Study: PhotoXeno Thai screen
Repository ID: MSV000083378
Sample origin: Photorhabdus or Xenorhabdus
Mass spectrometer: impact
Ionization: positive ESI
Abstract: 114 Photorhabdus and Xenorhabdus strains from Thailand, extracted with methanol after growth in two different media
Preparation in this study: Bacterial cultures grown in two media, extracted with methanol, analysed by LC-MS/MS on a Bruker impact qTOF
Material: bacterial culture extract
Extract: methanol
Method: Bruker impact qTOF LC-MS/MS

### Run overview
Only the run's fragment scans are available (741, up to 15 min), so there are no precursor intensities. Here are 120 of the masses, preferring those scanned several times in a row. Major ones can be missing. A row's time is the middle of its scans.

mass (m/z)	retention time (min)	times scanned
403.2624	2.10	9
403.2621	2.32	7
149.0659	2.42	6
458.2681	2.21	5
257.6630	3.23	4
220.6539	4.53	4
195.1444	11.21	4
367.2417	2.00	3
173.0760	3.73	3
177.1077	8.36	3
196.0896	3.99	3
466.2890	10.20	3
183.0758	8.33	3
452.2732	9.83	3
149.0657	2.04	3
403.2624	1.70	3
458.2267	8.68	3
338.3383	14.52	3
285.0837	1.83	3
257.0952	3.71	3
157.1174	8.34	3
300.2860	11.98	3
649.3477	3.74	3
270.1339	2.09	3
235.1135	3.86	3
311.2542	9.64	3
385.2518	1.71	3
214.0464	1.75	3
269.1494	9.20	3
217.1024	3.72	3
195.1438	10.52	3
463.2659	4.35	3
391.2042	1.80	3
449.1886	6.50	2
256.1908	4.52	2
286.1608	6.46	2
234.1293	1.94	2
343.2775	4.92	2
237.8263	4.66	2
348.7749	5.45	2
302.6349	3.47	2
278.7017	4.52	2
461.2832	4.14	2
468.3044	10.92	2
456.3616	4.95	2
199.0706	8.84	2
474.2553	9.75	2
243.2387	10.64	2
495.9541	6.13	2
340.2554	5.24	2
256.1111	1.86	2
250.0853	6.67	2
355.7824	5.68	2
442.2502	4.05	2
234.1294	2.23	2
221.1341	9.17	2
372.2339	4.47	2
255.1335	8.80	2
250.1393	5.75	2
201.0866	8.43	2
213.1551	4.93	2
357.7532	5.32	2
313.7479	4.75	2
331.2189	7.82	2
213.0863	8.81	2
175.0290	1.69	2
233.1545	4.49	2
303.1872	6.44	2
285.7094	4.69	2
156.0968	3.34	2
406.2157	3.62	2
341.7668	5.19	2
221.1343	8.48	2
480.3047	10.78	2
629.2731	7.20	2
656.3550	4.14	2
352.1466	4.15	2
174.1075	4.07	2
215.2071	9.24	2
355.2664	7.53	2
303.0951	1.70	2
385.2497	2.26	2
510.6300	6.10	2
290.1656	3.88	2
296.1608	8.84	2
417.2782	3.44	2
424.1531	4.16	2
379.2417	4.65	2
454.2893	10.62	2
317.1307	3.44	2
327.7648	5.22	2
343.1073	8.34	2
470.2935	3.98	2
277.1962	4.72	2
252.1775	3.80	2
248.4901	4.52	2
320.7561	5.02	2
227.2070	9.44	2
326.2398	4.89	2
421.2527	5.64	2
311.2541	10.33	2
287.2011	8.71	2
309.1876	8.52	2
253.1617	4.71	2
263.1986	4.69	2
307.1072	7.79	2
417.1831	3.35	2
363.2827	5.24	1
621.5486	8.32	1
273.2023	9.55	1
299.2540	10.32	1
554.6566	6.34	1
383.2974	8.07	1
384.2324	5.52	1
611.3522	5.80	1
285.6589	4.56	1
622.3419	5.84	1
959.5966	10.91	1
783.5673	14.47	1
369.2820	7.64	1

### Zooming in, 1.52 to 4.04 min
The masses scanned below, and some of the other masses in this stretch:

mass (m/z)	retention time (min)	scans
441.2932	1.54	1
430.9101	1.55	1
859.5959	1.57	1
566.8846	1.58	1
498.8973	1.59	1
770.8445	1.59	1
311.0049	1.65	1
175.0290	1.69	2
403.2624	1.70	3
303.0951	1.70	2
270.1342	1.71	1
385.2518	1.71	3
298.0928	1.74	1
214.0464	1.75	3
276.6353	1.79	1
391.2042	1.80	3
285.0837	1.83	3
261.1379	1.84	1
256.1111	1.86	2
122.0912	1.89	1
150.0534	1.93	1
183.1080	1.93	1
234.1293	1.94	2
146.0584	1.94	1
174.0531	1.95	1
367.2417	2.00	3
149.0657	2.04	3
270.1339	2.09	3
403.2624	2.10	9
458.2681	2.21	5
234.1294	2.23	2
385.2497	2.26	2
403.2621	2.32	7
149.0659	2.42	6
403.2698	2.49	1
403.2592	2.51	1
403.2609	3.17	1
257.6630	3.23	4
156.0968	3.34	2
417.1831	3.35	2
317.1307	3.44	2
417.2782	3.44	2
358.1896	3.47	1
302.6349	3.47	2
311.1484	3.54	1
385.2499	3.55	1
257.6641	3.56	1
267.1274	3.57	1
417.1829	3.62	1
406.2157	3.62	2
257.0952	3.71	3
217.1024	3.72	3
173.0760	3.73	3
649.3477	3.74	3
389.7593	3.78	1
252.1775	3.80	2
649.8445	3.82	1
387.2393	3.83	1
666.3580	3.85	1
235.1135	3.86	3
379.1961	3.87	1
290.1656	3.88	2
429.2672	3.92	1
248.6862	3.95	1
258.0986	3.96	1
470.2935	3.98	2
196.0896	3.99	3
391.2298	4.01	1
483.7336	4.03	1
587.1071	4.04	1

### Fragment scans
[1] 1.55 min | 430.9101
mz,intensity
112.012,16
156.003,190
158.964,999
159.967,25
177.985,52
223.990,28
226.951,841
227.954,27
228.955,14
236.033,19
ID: Likely salt cluster ion.

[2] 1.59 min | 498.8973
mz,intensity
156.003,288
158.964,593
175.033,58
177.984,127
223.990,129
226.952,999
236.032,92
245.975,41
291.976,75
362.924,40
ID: Likely salt cluster ion. This scan alone may not settle the call.

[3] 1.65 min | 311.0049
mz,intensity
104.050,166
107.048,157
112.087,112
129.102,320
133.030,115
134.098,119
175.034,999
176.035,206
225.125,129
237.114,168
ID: Unknown.

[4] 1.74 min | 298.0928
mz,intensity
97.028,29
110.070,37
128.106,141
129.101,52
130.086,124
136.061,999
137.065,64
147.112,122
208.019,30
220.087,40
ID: C11H16N5O3S+; most likely C11H15N5O3S as [M+H]+. No structure assigned.
Assigned peaks:
- 136.061 = C5H6N5+ (loss of C6H10O3S)
- 130.086 = C6H12NO2+ (loss of C5H4N4OS)
- 129.101 = C6H13N2O+ (loss of C5H3N3O2S)
- 128.106 = C7H14NO+ (loss of C4H2N4O2S)
Possible structures for C11H15N5O3S [M+H]+ (probability):
- 5'-methylthioadenosine, CSCC1OC(n2cnc3c(N)ncnc32)C(O)C1O: 0.26
- other: 0.74

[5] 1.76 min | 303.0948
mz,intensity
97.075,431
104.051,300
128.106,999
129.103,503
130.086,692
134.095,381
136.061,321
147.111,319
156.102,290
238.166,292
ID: Small ions: 147.111 C6H15N2O2+.

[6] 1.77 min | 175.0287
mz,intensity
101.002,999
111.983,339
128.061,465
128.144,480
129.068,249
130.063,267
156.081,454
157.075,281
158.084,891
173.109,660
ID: No confident match or formula.

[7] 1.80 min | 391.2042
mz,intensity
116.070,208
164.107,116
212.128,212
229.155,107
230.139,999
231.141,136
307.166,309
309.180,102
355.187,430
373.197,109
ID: C17H31N2O8+; most likely C17H30N2O8 as [M+H]+. No structure assigned.
Assigned peaks:
- 373.197 = C17H29N2O7+ (loss of H2O)
- 355.187 = C17H27N2O6+ (loss of 2 H2O)
- 309.180 = C16H25N2O4+
- 307.166 = C16H23N2O4+
- 230.139 = C11H20NO4+ (loss of C6H11NO4)
- 229.155 = C11H21N2O3+ (loss of C6H10O5)
- 212.128 = C11H18NO3+ (loss of C6H13NO5)
- 164.107 = C10H14NO+
- 116.070 = C5H10NO2+
Possible structures for C17H30N2O8 [M+H]+ (probability):
- CC(C)CC(NCC(=O)C(O)C(O)C(O)CO)C(=O)N1CCCC1C(=O)O (in silico): 0.17
- CCC(C)C(NCC(=O)C(O)C(O)C(O)CO)C(=O)N1CCCC1C(=O)O (in silico): 0.03
- other: 0.80

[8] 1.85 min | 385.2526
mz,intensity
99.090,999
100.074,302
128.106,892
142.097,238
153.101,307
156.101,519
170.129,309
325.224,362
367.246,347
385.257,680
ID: C17H33N6O4+; most likely C17H32N6O4 as [M+H]+. No structure assigned.
Assigned peaks:
- 385.257 = precursor
- 367.246 = C17H31N6O3+ (loss of H2O)
- 325.224 = C16H29N4O3+ (loss of CH4N2O)
- 156.101 = C8H14NO2+
- 153.101 = C8H13N2O+
- 142.097 = C6H12N3O+
- 128.106 = C7H14NO+
- 100.074 = C5H10NO+
- 99.090 = C5H11N2+

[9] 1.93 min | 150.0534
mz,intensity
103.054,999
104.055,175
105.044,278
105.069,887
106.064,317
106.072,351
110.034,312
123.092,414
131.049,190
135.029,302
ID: C8H8NO2+; most likely C8H7NO2 as [M+H]+. No structure assigned. Some main peaks are unassigned, so the spectrum may be mixed.

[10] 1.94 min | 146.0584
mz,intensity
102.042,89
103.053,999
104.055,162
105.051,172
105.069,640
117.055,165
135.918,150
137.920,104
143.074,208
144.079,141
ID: Best ion formula, uncertain: C9H8NO+. Some main peaks are unassigned, so the spectrum may be mixed.

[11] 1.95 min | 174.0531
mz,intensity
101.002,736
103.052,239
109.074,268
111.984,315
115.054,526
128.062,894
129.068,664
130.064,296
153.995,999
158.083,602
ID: Best ion formula, uncertain: C10H8NO2+. This scan alone may not settle the call. Some main peaks are unassigned, so the spectrum may be mixed.

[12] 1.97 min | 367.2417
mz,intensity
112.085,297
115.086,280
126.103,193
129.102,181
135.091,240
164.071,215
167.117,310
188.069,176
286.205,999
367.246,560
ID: Best ion formula, uncertain: C17H31N6O3+. This ion alone may not settle the call.
Assigned peaks:
- 367.246 = precursor
- 188.069 = C11H10NO2+
- 167.117 = C9H15N2O+
- 164.071 = C9H10NO2+
- 135.091 = C8H11N2+
- 129.102 = C6H13N2O+
- 126.103 = C6H12N3+
- 115.086 = C5H11N2O+
- 112.085 = C5H10N3+

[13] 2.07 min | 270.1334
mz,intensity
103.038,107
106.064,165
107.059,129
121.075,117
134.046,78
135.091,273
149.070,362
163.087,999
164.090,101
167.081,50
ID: [M+H]+ of C14H15N5O; a weak lead is Endralazine, NNc1cc2c(nn1)CCN(C(=O)c1ccccc1)C2 or something close to it. This scan alone may not settle the call.
Assigned peaks:
- 163.087 = C9H11N2O+ (loss of C5H5N3)
- 149.070 = C8H9N2O+ (loss of C6H7N3)
- 135.091 = C8H11N2+ (loss of C6H5N3O)
- 134.046 = C5H4N5+ (loss of C9H12O)
- 121.075 = C7H9N2+ (loss of C7H7N3O)
- 107.059 = C6H7N2+ (loss of C8H9N3O)
- 106.064 = C7H8N+ (loss of C7H8N4O)

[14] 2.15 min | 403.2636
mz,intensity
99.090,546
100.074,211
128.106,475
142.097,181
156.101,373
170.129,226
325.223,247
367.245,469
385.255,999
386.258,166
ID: Ion formula C17H35N6O5+; adduct and structure open. This ion alone may not settle the call.
Assigned peaks:
- 385.255 = C17H33N6O4+ (loss of H2O)
- 367.245 = C17H31N6O3+ (loss of 2 H2O)
- 325.223 = C16H29N4O3+ (loss of CH6N2O2)
- 170.129 = C8H16N3O+
- 156.101 = C8H14NO2+
- 142.097 = C6H12N3O+
- 128.106 = C7H14NO+
- 100.074 = C5H10NO+
- 99.090 = C5H11N2+

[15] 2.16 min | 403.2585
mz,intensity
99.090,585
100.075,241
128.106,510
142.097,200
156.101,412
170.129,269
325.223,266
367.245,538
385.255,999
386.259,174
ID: Best ion formula, uncertain: C17H35N6O5+. This ion alone may not settle the call.
Assigned peaks:
- 385.255 = C17H33N6O4+ (loss of H2O)
- 367.245 = C17H31N6O3+ (loss of 2 H2O)
- 325.223 = C16H29N4O3+ (loss of CH6N2O2)
- 170.129 = C8H16N3O+
- 156.101 = C8H14NO2+
- 142.097 = C6H12N3O+
- 128.106 = C7H14NO+
- 100.075 = C5H10NO+
- 99.090 = C5H11N2+

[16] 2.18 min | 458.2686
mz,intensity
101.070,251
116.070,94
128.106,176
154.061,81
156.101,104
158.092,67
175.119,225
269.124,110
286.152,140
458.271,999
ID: C19H36N7O6+; most likely C19H35N7O6 as [M+H]+. No structure assigned. Likely class: Polypeptides.
Assigned peaks:
- 458.271 = precursor
- 269.124 = C11H17N4O4+ (loss of C8H19N3O2)
- 158.092 = C6H12N3O2+
- 156.101 = C8H14NO2+
- 154.061 = C6H8N3O2+
- 128.106 = C7H14NO+
- 116.070 = C5H10NO2+
- 101.070 = C4H9N2O+

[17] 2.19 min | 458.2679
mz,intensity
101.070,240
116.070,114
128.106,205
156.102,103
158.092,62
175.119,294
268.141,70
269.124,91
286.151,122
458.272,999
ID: C19H36N7O6+; most likely C19H35N7O6 as [M+H]+. No structure assigned. Likely class: Polypeptides.
Assigned peaks:
- 458.272 = precursor
- 175.119 = C6H15N4O2+
- 158.092 = C6H12N3O2+
- 156.102 = C8H14NO2+
- 128.106 = C7H14NO+
- 116.070 = C5H10NO2+
- 101.070 = C4H9N2O+

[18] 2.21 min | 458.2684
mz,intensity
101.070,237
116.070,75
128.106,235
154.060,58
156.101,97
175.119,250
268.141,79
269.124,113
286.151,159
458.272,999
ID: C19H36N7O6+; most likely C19H35N7O6 as [M+H]+. No structure assigned. Likely class: Polypeptides.
Assigned peaks:
- 458.272 = precursor
- 175.119 = C6H15N4O2+
- 156.101 = C8H14NO2+
- 154.060 = C6H8N3O2+
- 128.106 = C7H14NO+
- 116.070 = C5H10NO2+
- 101.070 = C4H9N2O+

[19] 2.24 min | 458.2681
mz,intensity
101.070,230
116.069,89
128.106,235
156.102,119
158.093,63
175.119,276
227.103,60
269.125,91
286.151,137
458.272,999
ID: C19H36N7O6+; most likely C19H35N7O6 as [M+H]+. No structure assigned. Likely class: Polypeptides.
Assigned peaks:
- 458.272 = precursor
- 175.119 = C6H15N4O2+
- 158.093 = C6H12N3O2+
- 156.102 = C8H14NO2+
- 128.106 = C7H14NO+
- 116.069 = C5H10NO2+
- 101.070 = C4H9N2O+

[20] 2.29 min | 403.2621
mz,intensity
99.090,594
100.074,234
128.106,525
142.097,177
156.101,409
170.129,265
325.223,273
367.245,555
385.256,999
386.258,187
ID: Ion formula C17H35N6O5+; adduct and structure open. This ion alone may not settle the call.
Assigned peaks:
- 385.256 = C17H33N6O4+ (loss of H2O)
- 367.245 = C17H31N6O3+ (loss of 2 H2O)
- 325.223 = C16H29N4O3+ (loss of CH6N2O2)
- 170.129 = C8H16N3O+
- 156.101 = C8H14NO2+
- 142.097 = C6H12N3O+
- 128.106 = C7H14NO+
- 100.074 = C5H10NO+
- 99.090 = C5H11N2+

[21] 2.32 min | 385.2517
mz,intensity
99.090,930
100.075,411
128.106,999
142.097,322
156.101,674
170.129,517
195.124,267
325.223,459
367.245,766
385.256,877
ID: C17H33N6O4+; most likely C17H32N6O4 as [M+H]+. No structure assigned.
Assigned peaks:
- 385.256 = precursor
- 367.245 = C17H31N6O3+ (loss of H2O)
- 325.223 = C16H29N4O3+ (loss of CH4N2O)
- 195.124 = C9H15N4O+ (loss of C8H18N2O3)
- 156.101 = C8H14NO2+
- 142.097 = C6H12N3O+
- 128.106 = C7H14NO+
- 100.075 = C5H10NO+
- 99.090 = C5H11N2+

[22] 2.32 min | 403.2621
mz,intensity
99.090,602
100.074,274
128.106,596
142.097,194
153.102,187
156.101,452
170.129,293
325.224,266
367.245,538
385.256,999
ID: Ion formula C17H35N6O5+; adduct and structure open. This ion alone may not settle the call.
Assigned peaks:
- 385.256 = C17H33N6O4+ (loss of H2O)
- 367.245 = C17H31N6O3+ (loss of 2 H2O)
- 325.224 = C16H29N4O3+ (loss of CH6N2O2)
- 170.129 = C8H16N3O+
- 156.101 = C8H14NO2+
- 153.102 = C8H13N2O+
- 142.097 = C6H12N3O+
- 128.106 = C7H14NO+
- 100.074 = C5H10NO+
- 99.090 = C5H11N2+

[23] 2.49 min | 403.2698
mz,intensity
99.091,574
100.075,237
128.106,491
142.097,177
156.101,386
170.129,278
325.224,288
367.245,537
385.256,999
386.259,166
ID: Precursor loses C6H6 to 325.224. Small ions: 99.091 C5H11N2+. Candidate ion formulas, none certain: C22H35N4O3+, score 0.21.

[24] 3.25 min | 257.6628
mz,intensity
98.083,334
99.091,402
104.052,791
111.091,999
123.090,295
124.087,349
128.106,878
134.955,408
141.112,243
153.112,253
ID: Unknown.

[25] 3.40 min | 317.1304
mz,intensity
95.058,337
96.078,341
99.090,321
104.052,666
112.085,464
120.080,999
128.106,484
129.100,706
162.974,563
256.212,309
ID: Small ions: 99.090 C5H11N2+.

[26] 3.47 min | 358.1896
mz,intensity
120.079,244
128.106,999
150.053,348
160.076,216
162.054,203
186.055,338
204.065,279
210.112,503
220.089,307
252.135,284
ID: Unassigned.

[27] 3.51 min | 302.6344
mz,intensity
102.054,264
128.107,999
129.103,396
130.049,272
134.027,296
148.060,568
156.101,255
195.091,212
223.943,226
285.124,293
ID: Small ions: 102.054 C4H8NO2+.

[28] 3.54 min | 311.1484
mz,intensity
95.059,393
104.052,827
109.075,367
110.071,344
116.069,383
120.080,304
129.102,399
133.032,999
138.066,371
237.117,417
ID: Small ions: 116.069 C5H10NO2+.

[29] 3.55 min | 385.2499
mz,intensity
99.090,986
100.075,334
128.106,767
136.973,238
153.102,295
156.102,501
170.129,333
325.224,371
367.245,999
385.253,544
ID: C17H33N6O4+; most likely C17H32N6O4 as [M+H]+. No structure assigned.
Assigned peaks:
- 385.253 = precursor
- 367.245 = C17H31N6O3+ (loss of H2O)
- 325.224 = C16H29N4O3+ (loss of CH4N2O)
- 156.102 = C8H14NO2+
- 153.102 = C8H13N2O+
- 128.106 = C7H14NO+
- 100.075 = C5H10NO+
- 99.090 = C5H11N2+

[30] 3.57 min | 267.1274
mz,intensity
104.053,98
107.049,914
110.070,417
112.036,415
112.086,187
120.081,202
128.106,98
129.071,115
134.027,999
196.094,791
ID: Not annotated.

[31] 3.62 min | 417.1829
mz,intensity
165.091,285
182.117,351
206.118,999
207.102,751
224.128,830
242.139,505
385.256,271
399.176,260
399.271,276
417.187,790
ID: Best ion formula, uncertain: C18H29N2O9+.
Assigned peaks:
- 417.187 = precursor
- 399.176 = C18H27N2O8+ (loss of H2O)
- 242.139 = C12H20NO4+ (loss of C6H9NO5)
- 224.128 = C12H18NO3+ (loss of C6H11NO6)
- 207.102 = C12H15O3+
- 206.118 = C12H16NO2+
- 182.117 = C10H16NO2+
- 165.091 = C10H13O2+

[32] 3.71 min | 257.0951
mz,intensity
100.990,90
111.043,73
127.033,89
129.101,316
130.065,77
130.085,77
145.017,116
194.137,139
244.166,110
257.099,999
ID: Unknown.

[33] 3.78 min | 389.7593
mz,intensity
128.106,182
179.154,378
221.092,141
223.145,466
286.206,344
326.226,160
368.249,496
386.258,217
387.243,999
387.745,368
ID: Unknown.

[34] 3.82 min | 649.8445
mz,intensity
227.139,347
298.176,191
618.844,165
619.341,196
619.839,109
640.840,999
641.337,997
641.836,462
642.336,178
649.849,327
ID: Precursor loses CH2O to 619.839.

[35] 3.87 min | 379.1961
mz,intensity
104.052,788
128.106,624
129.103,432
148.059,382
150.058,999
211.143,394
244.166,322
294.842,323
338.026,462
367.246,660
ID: Best ion formula, uncertain: C16H28N4NaO5+. This ion alone may not settle the call.
Assigned peaks:
- 148.059 = C5H10NO4+
- 129.103 = C6H13N2O+
- 128.106 = C7H14NO+

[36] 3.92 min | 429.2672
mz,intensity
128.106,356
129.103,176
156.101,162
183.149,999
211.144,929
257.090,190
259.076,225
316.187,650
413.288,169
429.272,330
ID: No confident match or formula.

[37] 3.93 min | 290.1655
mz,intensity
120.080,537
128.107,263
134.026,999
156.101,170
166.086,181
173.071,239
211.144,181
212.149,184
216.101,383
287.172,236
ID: Unassigned.

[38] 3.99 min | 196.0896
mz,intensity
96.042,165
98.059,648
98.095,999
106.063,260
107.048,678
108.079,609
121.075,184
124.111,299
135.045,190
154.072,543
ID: No confident match or formula.

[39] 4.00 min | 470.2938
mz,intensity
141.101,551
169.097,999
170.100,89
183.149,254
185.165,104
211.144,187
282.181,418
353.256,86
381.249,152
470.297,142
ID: C22H40N5O6+; most likely C22H39N5O6 as [M+H]+. No structure assigned.
Assigned peaks:
- 470.297 = precursor
- 381.249 = C19H33N4O4+ (loss of C3H7NO2)
- 211.144 = C11H19N2O2+
- 185.165 = C10H21N2O+
- 183.149 = C10H19N2O+
- 169.097 = C8H13N2O2+
- 141.101 = C7H13N2O+

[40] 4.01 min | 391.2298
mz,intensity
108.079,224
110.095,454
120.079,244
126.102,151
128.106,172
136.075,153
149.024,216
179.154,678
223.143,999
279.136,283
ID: No annotation.

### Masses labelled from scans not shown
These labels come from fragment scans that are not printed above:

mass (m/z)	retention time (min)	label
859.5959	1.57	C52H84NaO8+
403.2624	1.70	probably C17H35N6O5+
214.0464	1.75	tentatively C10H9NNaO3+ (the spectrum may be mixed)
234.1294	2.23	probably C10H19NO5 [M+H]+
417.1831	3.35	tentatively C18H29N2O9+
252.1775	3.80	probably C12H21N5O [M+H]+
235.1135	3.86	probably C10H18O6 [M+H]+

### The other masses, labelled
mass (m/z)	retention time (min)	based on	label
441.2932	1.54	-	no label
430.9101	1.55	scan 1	probably a salt cluster ion
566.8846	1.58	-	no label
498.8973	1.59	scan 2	probably a salt cluster ion
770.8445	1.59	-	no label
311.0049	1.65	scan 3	no label
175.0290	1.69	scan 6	no label
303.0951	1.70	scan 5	no label
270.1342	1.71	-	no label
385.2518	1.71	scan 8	probably C17H32N6O4 [M+H]+
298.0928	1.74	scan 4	probably C11H15N5O3S [M+H]+
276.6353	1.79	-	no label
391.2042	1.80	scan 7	probably C17H30N2O8 [M+H]+
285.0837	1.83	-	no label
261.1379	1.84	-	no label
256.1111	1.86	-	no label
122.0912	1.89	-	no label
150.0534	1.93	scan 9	probably C8H7NO2 [M+H]+ (the spectrum may be mixed)
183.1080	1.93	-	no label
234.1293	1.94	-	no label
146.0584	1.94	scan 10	tentatively C9H8NO+ (the spectrum may be mixed)
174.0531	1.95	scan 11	tentatively C10H8NO2+ (the spectrum may be mixed)
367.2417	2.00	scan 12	tentatively C17H31N6O3+
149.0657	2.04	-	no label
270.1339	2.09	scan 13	tentatively Endralazine or an isomer, C14H15N5O [M+H]+
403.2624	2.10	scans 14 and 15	probably C17H35N6O5+
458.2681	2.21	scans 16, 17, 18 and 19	probably C19H35N7O6 [M+H]+
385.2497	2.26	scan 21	probably C17H32N6O4 [M+H]+
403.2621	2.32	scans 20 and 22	probably C17H35N6O5+
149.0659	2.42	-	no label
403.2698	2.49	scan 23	no label
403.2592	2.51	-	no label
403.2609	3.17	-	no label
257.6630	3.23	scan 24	no label
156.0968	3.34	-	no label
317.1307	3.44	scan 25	no label
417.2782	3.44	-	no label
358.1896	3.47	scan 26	no label
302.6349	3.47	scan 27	no label
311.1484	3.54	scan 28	no label
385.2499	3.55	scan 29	probably C17H32N6O4 [M+H]+
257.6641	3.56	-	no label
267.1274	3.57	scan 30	no label
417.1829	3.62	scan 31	tentatively C18H29N2O9+
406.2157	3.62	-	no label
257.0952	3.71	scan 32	no label
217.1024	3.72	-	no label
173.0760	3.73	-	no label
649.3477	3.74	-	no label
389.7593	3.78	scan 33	no label
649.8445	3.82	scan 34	no label
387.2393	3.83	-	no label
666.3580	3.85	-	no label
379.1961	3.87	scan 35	tentatively C16H28N4NaO5+
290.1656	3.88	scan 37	no label
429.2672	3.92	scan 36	no label
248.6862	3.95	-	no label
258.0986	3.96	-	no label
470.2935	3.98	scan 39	probably C22H39N5O6 [M+H]+
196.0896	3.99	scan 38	no label
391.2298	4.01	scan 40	no label
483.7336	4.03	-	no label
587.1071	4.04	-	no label